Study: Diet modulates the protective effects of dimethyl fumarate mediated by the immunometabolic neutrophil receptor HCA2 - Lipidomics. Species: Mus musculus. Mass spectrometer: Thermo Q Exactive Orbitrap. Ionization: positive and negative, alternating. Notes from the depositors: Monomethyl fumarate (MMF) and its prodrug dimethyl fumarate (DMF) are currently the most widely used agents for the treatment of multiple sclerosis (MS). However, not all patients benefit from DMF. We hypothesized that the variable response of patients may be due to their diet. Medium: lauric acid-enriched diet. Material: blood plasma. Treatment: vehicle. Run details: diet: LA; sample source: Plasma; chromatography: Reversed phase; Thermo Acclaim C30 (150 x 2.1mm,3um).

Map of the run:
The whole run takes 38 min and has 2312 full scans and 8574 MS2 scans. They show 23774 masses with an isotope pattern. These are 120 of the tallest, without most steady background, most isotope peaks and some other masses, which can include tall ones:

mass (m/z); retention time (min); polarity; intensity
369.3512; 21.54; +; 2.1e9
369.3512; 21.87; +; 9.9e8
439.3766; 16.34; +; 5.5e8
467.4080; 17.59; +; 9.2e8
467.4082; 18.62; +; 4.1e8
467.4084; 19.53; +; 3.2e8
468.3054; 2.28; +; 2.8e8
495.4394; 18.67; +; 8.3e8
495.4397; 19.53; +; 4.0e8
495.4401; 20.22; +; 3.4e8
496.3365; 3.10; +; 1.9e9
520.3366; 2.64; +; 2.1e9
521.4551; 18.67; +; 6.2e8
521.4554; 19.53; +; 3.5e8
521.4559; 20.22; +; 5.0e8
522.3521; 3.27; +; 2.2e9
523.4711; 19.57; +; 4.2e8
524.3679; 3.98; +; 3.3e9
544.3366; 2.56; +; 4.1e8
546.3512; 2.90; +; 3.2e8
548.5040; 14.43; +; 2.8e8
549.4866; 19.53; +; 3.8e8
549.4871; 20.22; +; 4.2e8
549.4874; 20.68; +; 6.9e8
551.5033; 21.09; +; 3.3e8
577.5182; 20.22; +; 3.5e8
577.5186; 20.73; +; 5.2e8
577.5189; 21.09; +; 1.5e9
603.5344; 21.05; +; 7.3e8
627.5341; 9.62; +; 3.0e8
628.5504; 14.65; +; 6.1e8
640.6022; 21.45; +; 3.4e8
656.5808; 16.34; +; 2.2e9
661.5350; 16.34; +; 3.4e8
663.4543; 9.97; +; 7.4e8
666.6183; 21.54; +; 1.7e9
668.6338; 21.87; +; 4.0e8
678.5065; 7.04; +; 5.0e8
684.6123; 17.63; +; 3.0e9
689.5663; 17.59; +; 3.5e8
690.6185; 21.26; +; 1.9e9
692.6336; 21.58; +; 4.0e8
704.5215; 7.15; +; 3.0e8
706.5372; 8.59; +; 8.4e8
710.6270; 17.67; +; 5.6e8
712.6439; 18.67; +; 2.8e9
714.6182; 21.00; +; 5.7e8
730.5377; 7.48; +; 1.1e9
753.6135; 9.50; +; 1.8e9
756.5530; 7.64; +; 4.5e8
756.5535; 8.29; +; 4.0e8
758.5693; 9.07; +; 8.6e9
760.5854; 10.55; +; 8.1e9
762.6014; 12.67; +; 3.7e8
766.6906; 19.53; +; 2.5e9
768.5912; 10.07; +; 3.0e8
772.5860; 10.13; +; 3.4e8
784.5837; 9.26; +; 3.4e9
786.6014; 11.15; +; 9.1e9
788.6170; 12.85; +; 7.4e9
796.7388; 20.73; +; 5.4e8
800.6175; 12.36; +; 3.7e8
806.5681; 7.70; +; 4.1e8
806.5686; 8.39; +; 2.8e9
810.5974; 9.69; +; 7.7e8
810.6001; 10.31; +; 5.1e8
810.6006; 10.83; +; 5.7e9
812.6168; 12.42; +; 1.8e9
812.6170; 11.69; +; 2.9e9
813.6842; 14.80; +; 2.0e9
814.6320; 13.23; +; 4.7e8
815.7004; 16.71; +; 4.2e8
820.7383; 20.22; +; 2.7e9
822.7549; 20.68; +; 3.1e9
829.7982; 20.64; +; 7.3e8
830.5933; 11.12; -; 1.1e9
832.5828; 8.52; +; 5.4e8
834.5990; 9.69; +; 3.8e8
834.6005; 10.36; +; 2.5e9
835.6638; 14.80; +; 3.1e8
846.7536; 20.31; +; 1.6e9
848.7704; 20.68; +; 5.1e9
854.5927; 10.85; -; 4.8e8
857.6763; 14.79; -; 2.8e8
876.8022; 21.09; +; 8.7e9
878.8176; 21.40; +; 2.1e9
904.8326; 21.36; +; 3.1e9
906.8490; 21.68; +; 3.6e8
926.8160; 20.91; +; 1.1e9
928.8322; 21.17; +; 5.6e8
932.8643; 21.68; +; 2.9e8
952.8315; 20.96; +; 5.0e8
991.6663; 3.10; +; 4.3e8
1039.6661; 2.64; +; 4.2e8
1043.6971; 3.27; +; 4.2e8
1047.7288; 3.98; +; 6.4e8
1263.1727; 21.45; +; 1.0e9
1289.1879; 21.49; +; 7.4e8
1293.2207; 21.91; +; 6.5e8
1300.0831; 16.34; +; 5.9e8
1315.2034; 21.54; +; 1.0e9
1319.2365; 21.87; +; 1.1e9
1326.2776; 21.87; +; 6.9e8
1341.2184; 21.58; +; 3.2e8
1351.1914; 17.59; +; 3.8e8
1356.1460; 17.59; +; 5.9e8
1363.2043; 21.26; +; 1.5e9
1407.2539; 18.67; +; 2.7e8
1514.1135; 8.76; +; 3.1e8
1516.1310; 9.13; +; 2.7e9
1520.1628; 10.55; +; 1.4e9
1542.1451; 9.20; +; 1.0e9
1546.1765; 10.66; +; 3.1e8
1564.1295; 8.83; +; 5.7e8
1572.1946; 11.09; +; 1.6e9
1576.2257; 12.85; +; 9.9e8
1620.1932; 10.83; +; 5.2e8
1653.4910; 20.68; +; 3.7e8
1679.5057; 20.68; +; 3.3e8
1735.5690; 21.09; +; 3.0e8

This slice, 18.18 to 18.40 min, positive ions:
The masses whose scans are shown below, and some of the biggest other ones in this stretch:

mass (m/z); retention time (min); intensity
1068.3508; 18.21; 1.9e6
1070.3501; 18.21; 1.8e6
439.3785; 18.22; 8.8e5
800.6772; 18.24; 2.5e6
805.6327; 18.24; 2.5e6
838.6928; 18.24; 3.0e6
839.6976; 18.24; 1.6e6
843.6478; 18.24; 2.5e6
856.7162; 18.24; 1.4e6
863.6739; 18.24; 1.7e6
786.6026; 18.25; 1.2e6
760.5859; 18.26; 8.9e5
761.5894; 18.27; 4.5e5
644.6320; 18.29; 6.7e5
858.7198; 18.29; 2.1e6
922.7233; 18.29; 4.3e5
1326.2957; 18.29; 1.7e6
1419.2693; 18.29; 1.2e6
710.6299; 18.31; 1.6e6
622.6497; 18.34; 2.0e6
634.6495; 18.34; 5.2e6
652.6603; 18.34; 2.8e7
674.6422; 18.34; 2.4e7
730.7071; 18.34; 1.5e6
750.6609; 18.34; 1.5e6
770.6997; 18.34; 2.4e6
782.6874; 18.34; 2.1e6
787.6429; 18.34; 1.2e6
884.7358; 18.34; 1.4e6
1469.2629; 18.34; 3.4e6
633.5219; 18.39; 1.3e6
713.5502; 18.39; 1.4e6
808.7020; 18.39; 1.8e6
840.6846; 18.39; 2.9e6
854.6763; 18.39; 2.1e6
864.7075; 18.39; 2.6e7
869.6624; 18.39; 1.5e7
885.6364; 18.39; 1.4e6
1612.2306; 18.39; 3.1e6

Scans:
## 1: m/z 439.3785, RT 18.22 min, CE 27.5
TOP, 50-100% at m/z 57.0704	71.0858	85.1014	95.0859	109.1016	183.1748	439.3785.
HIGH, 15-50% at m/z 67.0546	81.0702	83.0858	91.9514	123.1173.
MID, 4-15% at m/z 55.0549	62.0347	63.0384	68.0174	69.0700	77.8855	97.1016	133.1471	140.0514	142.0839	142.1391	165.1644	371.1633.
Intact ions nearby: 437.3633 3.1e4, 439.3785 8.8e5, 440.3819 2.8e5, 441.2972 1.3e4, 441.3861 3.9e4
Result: Likely formula C27H52O5 ([M+H-H2O]+, ion C27H51O4+). (p = 0.93). Class: Glycerolipids.
Peaks: 55.0549 C4H7+; 57.0704 C4H9+; 67.0546 C5H7+; 69.0700 C5H9+; 71.0858 C5H11+; 81.0702 C6H9+; 83.0858 C6H11+; 85.1014 C6H13+; 95.0859 C7H11+; 97.1016 C7H13+; 109.1016 C8H13+; 123.1173 C9H15+; 165.1644 C12H21+; 183.1748 C12H23O+; 439.3785 C27H51O4+ precursor

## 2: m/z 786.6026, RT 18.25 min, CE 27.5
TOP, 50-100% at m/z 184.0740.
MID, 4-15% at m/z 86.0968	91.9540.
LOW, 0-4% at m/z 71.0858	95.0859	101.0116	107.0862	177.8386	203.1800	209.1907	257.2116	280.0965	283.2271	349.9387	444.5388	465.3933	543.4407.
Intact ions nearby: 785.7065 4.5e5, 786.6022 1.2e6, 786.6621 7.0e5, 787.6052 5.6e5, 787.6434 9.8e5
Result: [M+H]+ of PC 36:2, C44H84NO8P (rule-based lipid annotation).
Peaks: 86.0968 C5H12N+; 184.0740 C5H15NO4P+

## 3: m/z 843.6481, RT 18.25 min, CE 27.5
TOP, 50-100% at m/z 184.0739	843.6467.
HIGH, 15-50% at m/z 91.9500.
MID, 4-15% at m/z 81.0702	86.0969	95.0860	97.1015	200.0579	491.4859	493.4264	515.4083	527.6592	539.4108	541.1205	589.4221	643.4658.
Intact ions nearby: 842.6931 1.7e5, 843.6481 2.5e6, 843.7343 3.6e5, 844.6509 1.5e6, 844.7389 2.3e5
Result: Small ions: 97.1015 C7H13+, 95.0860 C7H11+, 81.0702 C6H9+. No formula scored well. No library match.

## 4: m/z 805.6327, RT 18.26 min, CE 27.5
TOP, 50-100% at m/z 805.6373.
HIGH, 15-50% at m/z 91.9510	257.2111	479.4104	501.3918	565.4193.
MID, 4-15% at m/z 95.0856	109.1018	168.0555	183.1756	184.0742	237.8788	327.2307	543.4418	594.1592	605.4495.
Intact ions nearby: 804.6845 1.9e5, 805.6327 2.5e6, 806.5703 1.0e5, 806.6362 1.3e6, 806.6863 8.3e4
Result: Small ions: 109.1018 C8H13+, 95.0856 C7H11+. No formula scored well. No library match.

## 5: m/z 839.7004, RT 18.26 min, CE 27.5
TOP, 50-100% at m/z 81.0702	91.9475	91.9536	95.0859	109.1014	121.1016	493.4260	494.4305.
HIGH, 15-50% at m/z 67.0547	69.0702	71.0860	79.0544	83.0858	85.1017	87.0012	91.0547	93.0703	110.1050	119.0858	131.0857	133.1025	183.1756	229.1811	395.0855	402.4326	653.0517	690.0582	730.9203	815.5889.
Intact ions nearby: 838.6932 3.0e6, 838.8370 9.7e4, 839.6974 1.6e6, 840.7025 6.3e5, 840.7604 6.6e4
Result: Tentative composition C53H92NO6+.

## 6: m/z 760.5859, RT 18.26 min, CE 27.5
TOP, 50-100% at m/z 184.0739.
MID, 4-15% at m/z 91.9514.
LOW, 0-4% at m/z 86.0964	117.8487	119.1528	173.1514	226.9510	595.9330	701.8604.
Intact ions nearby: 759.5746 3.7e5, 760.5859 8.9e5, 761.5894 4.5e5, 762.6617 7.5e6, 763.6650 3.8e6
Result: Lipid: PC 34:1 (C42H82NO8P, [M+H]+).
Peaks: 184.0739 C5H15NO4P+

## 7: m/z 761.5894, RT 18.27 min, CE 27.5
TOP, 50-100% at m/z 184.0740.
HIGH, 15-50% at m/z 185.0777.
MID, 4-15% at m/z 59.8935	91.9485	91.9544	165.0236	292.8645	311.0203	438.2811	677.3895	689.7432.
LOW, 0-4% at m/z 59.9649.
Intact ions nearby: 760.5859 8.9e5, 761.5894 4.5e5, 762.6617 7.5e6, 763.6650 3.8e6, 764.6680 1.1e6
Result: Likely the lipid PC 34:1 (C42H82NO8P, [M+H]+). The selected precursor is its M+1 isotope peak. (p = 0.87)

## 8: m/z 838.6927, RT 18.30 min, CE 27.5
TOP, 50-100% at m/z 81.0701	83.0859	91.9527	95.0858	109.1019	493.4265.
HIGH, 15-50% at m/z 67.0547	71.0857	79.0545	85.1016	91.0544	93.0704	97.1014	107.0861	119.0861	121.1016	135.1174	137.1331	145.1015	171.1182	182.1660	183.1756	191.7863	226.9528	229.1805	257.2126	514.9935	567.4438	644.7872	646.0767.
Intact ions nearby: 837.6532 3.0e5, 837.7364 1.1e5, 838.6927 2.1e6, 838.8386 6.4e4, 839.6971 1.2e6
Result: Likely formula C53H88O6 ([M+NH4]+, ion C53H92NO6+). (p = 0.91). Class: Glycerolipids.
Peaks: 67.0547 C5H7+; 71.0857 C5H11+; 79.0545 C6H7+; 81.0701 C6H9+; 83.0859 C6H11+; 85.1016 C6H13+; 91.0544 C7H7+; 93.0704 C7H9+; 95.0858 C7H11+; 97.1014 C7H13+; 107.0861 C8H11+; 109.1019 C8H13+; 119.0861 C9H11+; 121.1016 C9H13+; 135.1174 C10H15+; 137.1331 C10H17+; 145.1015 C11H13+; 171.1182 C13H15+; 183.1756 C12H23O+; 229.1805 C13H25O3+; 257.2126 C15H29O3+; 493.4265 C31H57O4+; 567.4438 C37H59O4+

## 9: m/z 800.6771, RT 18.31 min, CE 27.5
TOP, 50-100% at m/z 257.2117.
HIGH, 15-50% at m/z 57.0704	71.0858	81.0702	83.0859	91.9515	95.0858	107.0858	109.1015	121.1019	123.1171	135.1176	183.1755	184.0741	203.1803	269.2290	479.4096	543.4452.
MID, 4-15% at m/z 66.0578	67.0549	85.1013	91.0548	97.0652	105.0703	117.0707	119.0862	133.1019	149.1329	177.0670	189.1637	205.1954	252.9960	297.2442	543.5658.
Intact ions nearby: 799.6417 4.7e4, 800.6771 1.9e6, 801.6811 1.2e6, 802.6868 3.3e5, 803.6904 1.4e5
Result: Small ions: 149.1329 C11H17+, 135.1176 C10H15+, 133.1019 C10H13+, 123.1171 C9H15+, 121.1019 C9H13+, 119.0862 C9H11+, 117.0707 C9H9+, 109.1015 C8H13+, 107.0858 C8H11+, 105.0703 C8H9+, 95.0858 C7H11+, 91.0548 C7H7+, 85.1013 C6H13+, 83.0859 C6H11+, 81.0702 C6H9+, 71.0858 C5H11+, 67.0549 C5H7+, 57.0704 C4H9+. No formula scored well. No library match.

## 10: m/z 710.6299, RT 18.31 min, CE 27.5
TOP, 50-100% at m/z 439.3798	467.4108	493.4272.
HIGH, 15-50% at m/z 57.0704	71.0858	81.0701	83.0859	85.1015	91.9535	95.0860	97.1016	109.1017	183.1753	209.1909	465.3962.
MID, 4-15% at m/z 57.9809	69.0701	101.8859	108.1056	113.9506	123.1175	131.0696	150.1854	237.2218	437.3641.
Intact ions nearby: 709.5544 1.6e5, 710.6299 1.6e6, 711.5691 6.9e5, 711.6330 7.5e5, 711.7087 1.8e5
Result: triacylglycerol; TG 40:1; C43H80O6; [M+NH4]+.
Peaks: 57.0704 C4H9+; 69.0701 C5H9+; 71.0858 C5H11+; 81.0701 C6H9+; 83.0859 C6H11+; 85.1015 C6H13+; 95.0860 C7H11+; 97.1016 C7H13+; 109.1017 C8H13+; 123.1175 C9H15+; 131.0696 C6H11O3+; 183.1753 C12H23O+; 209.1909 C14H25O+; 237.2218 C16H29O+; 437.3641 C27H49O4+; 439.3798 C27H51O4+; 465.3962 C29H53O4+; 467.4108 C29H55O4+; 493.4272 C31H57O4+

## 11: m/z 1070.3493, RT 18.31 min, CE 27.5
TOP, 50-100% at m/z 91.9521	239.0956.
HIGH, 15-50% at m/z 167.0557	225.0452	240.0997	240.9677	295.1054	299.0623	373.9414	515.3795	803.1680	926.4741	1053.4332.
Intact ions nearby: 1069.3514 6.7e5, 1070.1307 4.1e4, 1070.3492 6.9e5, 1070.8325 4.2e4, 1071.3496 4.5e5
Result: Reads as siloxane background ion. (p = 0.95)

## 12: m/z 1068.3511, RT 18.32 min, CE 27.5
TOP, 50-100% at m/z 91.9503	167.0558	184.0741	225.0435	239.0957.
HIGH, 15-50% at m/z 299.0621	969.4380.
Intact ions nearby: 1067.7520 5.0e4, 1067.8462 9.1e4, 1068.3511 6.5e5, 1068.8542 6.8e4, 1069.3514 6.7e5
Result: Reads as siloxane background ion. (p = 0.95)

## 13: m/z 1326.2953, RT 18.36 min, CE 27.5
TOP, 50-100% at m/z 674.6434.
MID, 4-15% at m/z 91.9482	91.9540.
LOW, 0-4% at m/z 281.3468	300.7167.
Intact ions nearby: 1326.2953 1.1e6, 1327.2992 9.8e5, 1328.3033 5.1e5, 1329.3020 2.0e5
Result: Composition C84H170N2NaO6+; not identified further. This ion alone may not settle the call. Some main peaks are unassigned, so the spectrum may be mixed.

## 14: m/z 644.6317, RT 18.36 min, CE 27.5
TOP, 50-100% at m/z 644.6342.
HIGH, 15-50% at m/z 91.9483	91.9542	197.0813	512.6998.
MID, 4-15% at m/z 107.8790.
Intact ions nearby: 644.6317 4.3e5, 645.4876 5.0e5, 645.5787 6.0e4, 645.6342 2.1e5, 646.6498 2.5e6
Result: Composition C41H83NNaO2+; not identified further. This ion alone may not settle the call.

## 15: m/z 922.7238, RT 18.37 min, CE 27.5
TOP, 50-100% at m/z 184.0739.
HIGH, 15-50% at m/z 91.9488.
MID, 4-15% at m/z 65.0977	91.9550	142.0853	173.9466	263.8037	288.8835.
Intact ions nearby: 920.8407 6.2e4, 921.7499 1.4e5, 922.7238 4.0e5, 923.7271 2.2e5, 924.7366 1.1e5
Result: phosphatidylcholine; PC 46:4; C54H100NO8P; [M+H]+. Sum composition; the individual chains are not resolved.
Peaks: 184.0739 C5H15NO4P+

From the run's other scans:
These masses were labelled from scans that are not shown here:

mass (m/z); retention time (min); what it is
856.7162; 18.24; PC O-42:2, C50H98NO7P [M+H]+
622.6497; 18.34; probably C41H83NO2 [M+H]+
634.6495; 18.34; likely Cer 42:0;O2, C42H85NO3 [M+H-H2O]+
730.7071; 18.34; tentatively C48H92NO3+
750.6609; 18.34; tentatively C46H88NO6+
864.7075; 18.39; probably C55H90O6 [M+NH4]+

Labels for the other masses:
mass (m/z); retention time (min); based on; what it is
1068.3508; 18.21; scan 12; probably a siloxane background ion
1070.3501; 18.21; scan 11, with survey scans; probably an isotope peak of 1068.3508
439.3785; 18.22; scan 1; probably C27H52O5 [M+H-H2O]+
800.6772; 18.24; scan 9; unassigned
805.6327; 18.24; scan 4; unassigned
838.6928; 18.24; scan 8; probably C53H88O6 [M+NH4]+
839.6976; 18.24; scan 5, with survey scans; probably an isotope peak of 838.6928
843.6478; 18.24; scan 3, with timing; probably [M+Na]+ of the molecule that gives 838.6928 (C53H88O6)
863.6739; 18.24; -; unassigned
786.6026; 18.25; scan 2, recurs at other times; PC 36:2, C44H84NO8P [M+H]+ (perhaps background, or a peak's tail)
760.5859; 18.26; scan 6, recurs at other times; PC 34:1, C42H82NO8P [M+H]+ (perhaps background, or a peak's tail)
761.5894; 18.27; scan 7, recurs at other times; perhaps an isotope peak of C42H83NO8P+ (perhaps background, or a peak's tail)
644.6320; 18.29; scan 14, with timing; probably [M+Na]+ of the molecule that gives 622.6497 (C41H83NO2)
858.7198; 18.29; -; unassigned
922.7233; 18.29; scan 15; PC 46:4, C54H100NO8P [M+H]+
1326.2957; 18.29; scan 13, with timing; probably [2M+Na]+ of the molecule that gives 634.6495 (likely Cer 42:0;O2)
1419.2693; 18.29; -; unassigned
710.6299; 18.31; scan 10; TG 40:1, C43H80O6 [M+NH4]+
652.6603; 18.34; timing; probably [M+H]+ of the molecule that gives 634.6495 (likely Cer 42:0;O2)
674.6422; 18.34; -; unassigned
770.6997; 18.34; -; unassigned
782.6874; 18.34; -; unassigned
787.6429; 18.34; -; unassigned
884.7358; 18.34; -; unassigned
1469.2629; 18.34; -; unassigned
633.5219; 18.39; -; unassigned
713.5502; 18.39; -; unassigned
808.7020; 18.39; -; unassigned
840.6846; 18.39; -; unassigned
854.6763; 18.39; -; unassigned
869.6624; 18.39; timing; probably [M+Na]+ of the molecule that gives 864.7075 (C55H90O6)
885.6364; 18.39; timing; probably [M+K]+ of the molecule that gives 864.7075 (C55H90O6)
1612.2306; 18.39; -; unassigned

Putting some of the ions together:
- At 18.24 min, 2 masses probably come from one molecule, C53H88O6: 838.6928 [M+NH4]+ and 843.6478 [M+Na]+.
- At 18.34 min, 3 masses probably come from one molecule, likely Cer 42:0;O2 (C42H85NO3): 634.6495 [M+H-H2O]+, 652.6603 [M+H]+ and 1326.2957 [2M+Na]+.
- At 18.34 min, 2 masses probably come from one molecule, C41H83NO2: 622.6497 [M+H]+ and 644.6320 [M+Na]+.
- At 18.39 min, 3 masses probably come from one molecule, C55H90O6: 864.7075 [M+NH4]+, 869.6624 [M+Na]+ and 885.6364 [M+K]+.